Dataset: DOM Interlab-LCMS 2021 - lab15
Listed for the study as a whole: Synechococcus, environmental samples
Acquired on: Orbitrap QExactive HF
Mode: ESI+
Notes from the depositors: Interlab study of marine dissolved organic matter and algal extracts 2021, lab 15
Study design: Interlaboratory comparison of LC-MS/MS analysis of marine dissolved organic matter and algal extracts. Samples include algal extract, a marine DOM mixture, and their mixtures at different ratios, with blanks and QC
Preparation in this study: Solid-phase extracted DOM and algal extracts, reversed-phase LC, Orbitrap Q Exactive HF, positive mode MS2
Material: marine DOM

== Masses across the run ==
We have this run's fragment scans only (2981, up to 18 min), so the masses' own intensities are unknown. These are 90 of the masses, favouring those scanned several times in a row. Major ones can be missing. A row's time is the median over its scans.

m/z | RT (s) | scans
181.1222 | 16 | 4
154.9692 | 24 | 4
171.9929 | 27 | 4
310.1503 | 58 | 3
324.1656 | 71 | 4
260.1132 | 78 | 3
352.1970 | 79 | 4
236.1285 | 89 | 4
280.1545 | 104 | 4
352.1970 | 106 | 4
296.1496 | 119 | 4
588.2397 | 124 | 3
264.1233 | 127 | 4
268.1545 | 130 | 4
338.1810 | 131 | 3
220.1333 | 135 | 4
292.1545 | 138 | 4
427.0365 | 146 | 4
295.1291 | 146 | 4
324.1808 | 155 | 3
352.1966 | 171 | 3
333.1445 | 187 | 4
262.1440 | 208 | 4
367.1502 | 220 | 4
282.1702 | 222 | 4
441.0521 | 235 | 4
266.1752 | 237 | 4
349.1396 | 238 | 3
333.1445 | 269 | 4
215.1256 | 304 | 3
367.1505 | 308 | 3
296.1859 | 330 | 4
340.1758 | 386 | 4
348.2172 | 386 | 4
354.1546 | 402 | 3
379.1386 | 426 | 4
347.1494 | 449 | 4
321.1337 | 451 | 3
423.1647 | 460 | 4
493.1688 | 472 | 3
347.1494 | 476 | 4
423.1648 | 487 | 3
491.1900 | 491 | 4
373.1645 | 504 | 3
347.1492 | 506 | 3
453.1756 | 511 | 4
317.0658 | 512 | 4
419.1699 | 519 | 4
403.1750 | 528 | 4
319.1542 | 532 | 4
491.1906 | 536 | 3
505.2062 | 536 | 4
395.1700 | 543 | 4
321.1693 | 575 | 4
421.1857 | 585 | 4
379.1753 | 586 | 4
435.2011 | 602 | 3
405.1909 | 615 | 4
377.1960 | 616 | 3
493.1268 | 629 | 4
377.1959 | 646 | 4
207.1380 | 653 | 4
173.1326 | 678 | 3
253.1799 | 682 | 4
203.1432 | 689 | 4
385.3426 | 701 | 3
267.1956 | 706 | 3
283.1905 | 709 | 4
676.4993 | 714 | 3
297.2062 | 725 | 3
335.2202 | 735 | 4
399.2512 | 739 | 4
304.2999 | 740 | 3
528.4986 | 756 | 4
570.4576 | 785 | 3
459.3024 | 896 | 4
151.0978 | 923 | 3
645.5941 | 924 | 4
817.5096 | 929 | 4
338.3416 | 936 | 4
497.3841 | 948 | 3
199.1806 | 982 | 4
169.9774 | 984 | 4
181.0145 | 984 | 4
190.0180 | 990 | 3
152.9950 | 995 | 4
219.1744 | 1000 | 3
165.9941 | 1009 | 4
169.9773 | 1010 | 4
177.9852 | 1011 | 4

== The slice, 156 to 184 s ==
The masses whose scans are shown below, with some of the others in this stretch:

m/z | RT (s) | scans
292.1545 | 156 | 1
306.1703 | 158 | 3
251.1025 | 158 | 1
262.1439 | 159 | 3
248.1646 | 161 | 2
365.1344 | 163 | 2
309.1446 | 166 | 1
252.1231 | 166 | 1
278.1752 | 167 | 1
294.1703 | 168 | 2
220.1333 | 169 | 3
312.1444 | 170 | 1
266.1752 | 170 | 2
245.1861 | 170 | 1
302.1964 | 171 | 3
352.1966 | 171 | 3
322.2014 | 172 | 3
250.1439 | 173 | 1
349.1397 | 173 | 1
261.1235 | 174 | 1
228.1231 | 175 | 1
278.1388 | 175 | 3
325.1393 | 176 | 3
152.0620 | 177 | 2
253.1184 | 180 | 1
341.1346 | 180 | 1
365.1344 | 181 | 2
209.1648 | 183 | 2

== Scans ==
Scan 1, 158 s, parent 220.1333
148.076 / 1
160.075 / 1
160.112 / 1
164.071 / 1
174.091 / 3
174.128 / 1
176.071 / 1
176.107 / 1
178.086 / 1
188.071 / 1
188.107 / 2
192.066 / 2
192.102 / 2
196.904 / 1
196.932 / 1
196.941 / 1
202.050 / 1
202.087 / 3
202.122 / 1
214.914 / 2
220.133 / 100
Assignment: Composition C13H18NO2+; not identified further.

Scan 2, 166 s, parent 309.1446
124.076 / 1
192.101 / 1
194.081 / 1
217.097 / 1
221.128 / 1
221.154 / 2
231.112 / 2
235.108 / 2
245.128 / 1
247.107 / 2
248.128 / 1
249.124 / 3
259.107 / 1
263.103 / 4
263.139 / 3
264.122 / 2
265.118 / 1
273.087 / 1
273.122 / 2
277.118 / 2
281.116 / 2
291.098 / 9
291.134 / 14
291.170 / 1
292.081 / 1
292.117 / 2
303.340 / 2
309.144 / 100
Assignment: Composition C15H21N2O5+; not identified further. A better scan would help confirm this.
Peak assignments: 124.076: C7H10NO+; 221.128: C12H17N2O2+ (loss of C3H4O3); 221.154: C14H21O2+ (loss of CN2O3); 235.108: C12H15N2O3+ (loss of C3H6O2); 247.107: C13H15N2O3+ (loss of C2H6O2); 249.124: C13H17N2O3+ (loss of C2H4O2); 263.103: C13H15N2O4+ (loss of C2H6O); 265.118: C13H17N2O4+ (loss of C2H4O); 291.134: C15H19N2O4+ (loss of H2O); 309.144: precursor

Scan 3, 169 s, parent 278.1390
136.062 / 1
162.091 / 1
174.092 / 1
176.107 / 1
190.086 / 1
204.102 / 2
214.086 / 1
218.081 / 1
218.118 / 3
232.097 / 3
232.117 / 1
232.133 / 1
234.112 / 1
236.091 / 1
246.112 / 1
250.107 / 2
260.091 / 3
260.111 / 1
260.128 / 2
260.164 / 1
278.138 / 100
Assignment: Ion formula probably C15H20NO4+. This spectrum alone may not be enough to confirm it.

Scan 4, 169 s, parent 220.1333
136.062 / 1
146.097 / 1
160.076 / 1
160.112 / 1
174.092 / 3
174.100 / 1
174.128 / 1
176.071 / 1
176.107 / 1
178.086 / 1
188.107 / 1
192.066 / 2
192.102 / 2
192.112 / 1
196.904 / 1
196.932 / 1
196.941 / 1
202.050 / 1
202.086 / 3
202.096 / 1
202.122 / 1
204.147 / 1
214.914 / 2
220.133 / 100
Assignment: Composition C13H18NO2+; not identified further.
Peak assignments: 146.097: C10H12N+ (loss of C3H6O2); 160.076: C10H10NO+ (loss of C3H8O); 160.112: C11H14N+ (loss of C2H4O2); 174.092: C11H12NO+ (loss of C2H6O); 174.128: C12H16N+ (loss of CH2O2); 176.071: C10H10NO2+ (loss of C3H8); 176.107: C11H14NO+ (loss of C2H4O); 178.086: C10H12NO2+ (loss of C3H6); 188.107: C12H14NO+ (loss of CH4O); 192.102: C11H14NO2+ (loss of C2H4); 202.122: C13H16NO+ (loss of H2O); 220.133: precursor

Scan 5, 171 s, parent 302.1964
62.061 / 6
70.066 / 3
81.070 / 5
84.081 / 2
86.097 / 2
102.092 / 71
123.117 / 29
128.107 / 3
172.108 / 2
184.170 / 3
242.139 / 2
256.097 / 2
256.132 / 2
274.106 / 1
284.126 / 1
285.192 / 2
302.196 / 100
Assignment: [M+H]+ of C15H27NO5; best candidate, uncertain: CC1(C)CC(OC(=O)CCC(=O)O)CC(C)(C)N1CCO.
Possible structures for C15H27NO5 [M+H]+ (probability): 0.63 CC1(C)CC(OC(=O)CCC(=O)O)CC(C)(C)N1CCO; 0.05 CC1(C)CC(O)CC(C)(C)N1CCOC(=O)CCC(=O)O; 0.04 CCON1C(C)(C)CC(OC(=O)CCC(=O)O)CC1(C)C; 0.03 CC(O)N1C(C)(C)CC(OC(=O)CCC(=O)O)CC1(C)C; 0.25 none of these
Peak assignments: 62.061: C2H8NO+; 81.070: C6H9+; 102.092: C5H12NO+; 123.117: C9H15+; 128.107: C7H14NO+; 184.170: C11H22NO+; 302.196: precursor

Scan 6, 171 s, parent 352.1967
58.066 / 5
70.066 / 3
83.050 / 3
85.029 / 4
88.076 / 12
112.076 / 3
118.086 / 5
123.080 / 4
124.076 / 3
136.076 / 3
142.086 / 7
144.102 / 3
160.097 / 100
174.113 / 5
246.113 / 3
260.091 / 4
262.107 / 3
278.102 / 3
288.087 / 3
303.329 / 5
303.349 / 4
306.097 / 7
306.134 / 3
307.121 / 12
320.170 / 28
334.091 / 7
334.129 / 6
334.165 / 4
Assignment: Ion formula probably C15H30NO8+.
Peak assignments: 58.066: C3H8N+; 85.029: C4H5O2+; 88.076: C4H10NO+; 118.086: C5H12NO2+; 142.086: C7H12NO2+; 160.097: C7H14NO3+; 174.113: C8H16NO3+; 320.170: C14H26NO7+ (loss of CH4O)

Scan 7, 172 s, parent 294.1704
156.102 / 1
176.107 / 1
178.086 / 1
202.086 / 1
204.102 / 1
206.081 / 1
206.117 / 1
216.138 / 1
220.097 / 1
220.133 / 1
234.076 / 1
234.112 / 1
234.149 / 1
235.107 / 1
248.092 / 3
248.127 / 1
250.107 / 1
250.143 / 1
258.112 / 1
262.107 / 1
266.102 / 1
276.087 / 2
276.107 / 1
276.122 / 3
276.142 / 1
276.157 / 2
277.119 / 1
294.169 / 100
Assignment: Losses from the precursor: C2H4O2 to 234.149. No confident formula. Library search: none.

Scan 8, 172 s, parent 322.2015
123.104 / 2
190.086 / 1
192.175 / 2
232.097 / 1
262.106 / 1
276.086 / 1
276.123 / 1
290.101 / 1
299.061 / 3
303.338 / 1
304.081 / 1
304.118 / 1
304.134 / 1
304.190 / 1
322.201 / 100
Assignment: Ion formula probably C18H28NO4+. This spectrum alone may not be enough to confirm it.

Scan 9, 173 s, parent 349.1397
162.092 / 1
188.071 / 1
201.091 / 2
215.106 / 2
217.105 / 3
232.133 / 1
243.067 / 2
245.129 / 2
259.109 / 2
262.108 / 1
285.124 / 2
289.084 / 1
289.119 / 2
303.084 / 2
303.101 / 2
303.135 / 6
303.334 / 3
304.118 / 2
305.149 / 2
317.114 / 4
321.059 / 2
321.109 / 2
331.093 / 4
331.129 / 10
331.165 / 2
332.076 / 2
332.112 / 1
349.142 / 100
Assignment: Ion formula probably C17H21N2O6+.
Peak assignments: 162.092: C10H12NO+; 188.071: C11H10NO2+; 201.091: C13H13O2+; 232.133: C14H18NO2+; 243.067: C14H11O4+; 245.129: C14H17N2O2+; 259.109: C14H15N2O3+ (loss of C3H6O3); 262.108: C14H16NO4+ (loss of C3H5NO2); 285.124: C16H17N2O3+ (loss of CH2O2 + H2O); 289.084: C14H13N2O5+ (loss of C3H8O); 289.119: C15H17N2O4+ (loss of C2H4O2); 303.135: C16H19N2O4+ (loss of CH2O2); 304.118: C16H18NO5+ (loss of CH3NO); 317.114: C16H17N2O5+ (loss of CH4O); 321.109: C15H17N2O6+ (loss of C2H4); 331.129: C17H19N2O5+ (loss of H2O); 349.142: precursor

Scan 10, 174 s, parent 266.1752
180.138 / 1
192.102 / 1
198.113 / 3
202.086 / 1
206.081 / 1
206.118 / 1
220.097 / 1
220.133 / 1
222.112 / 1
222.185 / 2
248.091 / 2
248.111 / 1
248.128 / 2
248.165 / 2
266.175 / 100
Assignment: Ion formula probably C15H24NO3+.
Peak assignments: 180.138: C11H18NO+ (loss of C4H6O2); 192.102: C11H14NO2+ (loss of C4H10O); 198.113: C10H16NO3+ (loss of C5H8); 206.118: C12H16NO2+ (loss of C3H8O); 222.112: C12H16NO3+ (loss of C3H8); 222.185: C14H24NO+ (loss of CO2); 248.165: C15H22NO2+ (loss of H2O); 266.175: precursor

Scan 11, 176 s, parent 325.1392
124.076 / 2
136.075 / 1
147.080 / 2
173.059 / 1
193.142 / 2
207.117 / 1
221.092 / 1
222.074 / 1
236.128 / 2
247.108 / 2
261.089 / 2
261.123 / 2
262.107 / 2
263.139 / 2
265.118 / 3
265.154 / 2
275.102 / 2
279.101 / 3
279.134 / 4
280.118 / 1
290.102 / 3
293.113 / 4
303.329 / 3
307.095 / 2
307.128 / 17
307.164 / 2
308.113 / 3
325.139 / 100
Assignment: Composition C15H21N2O6+; not identified further. A better scan would help confirm this.

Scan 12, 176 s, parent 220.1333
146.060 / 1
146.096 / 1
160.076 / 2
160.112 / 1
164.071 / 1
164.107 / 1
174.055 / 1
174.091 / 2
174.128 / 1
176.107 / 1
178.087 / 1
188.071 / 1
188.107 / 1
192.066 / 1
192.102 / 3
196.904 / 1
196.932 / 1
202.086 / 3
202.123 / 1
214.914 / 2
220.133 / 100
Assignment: Composition C13H18NO2+; not identified further.
Peak assignments: 146.060: C9H8NO+ (loss of C4H10O); 146.096: C10H12N+ (loss of C3H6O2); 160.076: C10H10NO+ (loss of C3H8O); 160.112: C11H14N+ (loss of C2H4O2); 164.071: C9H10NO2+ (loss of C4H8); 164.107: C10H14NO+ (loss of C3H4O); 174.091: C11H12NO+ (loss of C2H6O); 174.128: C12H16N+ (loss of CH2O2); 176.107: C11H14NO+ (loss of C2H4O); 178.087: C10H12NO2+ (loss of C3H6); 188.107: C12H14NO+ (loss of CH4O); 192.102: C11H14NO2+ (loss of C2H4); 202.123: C13H16NO+ (loss of H2O); 220.133: precursor

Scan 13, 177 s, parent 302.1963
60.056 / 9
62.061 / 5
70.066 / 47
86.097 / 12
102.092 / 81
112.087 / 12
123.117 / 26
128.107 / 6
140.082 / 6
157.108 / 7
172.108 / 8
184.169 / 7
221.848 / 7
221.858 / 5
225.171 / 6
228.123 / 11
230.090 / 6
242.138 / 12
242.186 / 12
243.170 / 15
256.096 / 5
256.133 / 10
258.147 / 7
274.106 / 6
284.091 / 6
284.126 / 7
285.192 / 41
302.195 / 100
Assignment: Likely formula C15H27NO5 ([M+H]+, ion C15H28NO5+).
Possible structures for C15H27NO5 [M+H]+ (probability): 0.29 CCON1C(C)(C)CC(OC(=O)CCC(=O)O)CC1(C)C; 0.18 CC1(C)CC(OC(=O)CCC(=O)O)CC(C)(C)N1CCO; 0.07 COCCN1C(C)CC(OC(=O)CCC(=O)O)CC1(C)C; 0.04 CC(C=O)CCN(C(=O)OC(C)(C)C)C(=O)OC(C)(C)C; 0.42 none of these
Peak assignments: 62.061: C2H8NO+; 70.066: C4H8N+; 86.097: C5H12N+; 102.092: C5H12NO+; 123.117: C9H15+; 128.107: C7H14NO+; 184.169: C11H22NO+; 228.123: C11H18NO4+ (loss of C4H10O); 242.138: C12H20NO4+ (loss of C3H8O); 302.195: precursor

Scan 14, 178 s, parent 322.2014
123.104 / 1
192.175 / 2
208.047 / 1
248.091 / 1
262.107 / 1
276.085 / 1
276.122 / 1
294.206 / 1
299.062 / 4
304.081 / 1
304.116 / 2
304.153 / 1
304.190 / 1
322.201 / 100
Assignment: Ion formula probably C18H28NO4+. This spectrum alone may not be enough to confirm it.

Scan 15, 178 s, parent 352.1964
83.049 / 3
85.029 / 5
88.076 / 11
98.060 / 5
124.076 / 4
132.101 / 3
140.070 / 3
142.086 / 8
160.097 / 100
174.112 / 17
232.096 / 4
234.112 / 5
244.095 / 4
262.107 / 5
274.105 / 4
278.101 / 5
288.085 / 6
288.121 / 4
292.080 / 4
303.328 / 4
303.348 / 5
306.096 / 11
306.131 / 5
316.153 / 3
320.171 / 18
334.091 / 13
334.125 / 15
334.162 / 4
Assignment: Likely formula C15H29NO8 ([M+H]+, ion C15H30NO8+).
Possible structures for C15H29NO8 [M+H]+ (probability): 0.11 COC1OC(CO)C(OC2OC(CO)C(C)C(O)C2N)C(O)C1C; 0.89 none of these
Peak assignments: 85.029: C4H5O2+; 88.076: C4H10NO+; 98.060: C5H8NO+; 142.086: C7H12NO2+; 160.097: C7H14NO3+; 174.112: C8H16NO3+; 320.171: C14H26NO7+ (loss of CH4O)

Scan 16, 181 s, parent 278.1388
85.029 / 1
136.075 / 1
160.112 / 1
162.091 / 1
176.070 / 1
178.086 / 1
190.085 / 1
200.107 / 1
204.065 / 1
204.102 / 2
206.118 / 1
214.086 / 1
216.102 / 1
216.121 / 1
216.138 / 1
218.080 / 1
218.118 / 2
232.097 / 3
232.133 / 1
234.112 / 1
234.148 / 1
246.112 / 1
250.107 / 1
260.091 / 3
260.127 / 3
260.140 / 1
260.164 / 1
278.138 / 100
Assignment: Losses from the precursor: C2H6O to 232.097, C2H4O2 to 218.118. Small ions: 85.029 C4H5O2+. No confident formula. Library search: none.

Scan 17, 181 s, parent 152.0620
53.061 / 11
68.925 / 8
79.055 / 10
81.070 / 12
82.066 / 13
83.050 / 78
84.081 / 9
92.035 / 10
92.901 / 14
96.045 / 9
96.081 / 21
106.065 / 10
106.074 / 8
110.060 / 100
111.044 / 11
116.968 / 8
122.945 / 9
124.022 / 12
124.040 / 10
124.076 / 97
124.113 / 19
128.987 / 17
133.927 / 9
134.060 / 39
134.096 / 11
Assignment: No confident formula. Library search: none.

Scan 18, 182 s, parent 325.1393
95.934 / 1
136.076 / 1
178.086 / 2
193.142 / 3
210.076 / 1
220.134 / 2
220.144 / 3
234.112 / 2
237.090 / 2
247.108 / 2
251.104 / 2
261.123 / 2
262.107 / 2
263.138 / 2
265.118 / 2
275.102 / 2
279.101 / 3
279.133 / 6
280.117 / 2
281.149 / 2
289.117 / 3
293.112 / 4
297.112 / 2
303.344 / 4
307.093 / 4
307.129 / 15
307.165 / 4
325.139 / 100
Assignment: Ion formula probably C15H21N2O6+.

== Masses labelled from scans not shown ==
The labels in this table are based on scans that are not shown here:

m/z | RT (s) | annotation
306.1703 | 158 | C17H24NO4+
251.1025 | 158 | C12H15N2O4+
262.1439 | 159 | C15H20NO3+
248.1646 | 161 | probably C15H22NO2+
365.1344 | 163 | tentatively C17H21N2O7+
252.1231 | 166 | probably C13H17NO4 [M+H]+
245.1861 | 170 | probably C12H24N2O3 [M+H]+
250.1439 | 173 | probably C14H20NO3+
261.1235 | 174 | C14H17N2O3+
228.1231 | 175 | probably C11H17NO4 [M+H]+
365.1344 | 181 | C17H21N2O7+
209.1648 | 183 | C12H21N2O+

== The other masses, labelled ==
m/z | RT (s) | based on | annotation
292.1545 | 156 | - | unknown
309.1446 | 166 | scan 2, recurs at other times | probably C15H21N2O5+ (perhaps background, or a peak's tail)
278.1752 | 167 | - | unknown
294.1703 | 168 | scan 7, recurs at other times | unknown (perhaps background, or a peak's tail)
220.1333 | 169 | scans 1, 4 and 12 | probably C13H18NO2+
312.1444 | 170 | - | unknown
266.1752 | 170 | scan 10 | tentatively C15H24NO3+
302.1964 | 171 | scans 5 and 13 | tentatively CC1(C)CC(OC(=O)CCC(=O)O)CC(C)(C)N1CCO, C15H27NO5 [M+H]+, usually a lab contaminant
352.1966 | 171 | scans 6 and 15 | probably C15H29NO8 [M+H]+
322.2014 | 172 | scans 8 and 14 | tentatively C18H28NO4+
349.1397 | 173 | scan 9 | tentatively C17H21N2O6+
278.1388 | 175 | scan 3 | tentatively C15H20NO4+
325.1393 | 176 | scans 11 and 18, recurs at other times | probably C15H21N2O6+ (perhaps background, or a peak's tail)
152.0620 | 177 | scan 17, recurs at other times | unknown (perhaps background, or a peak's tail)
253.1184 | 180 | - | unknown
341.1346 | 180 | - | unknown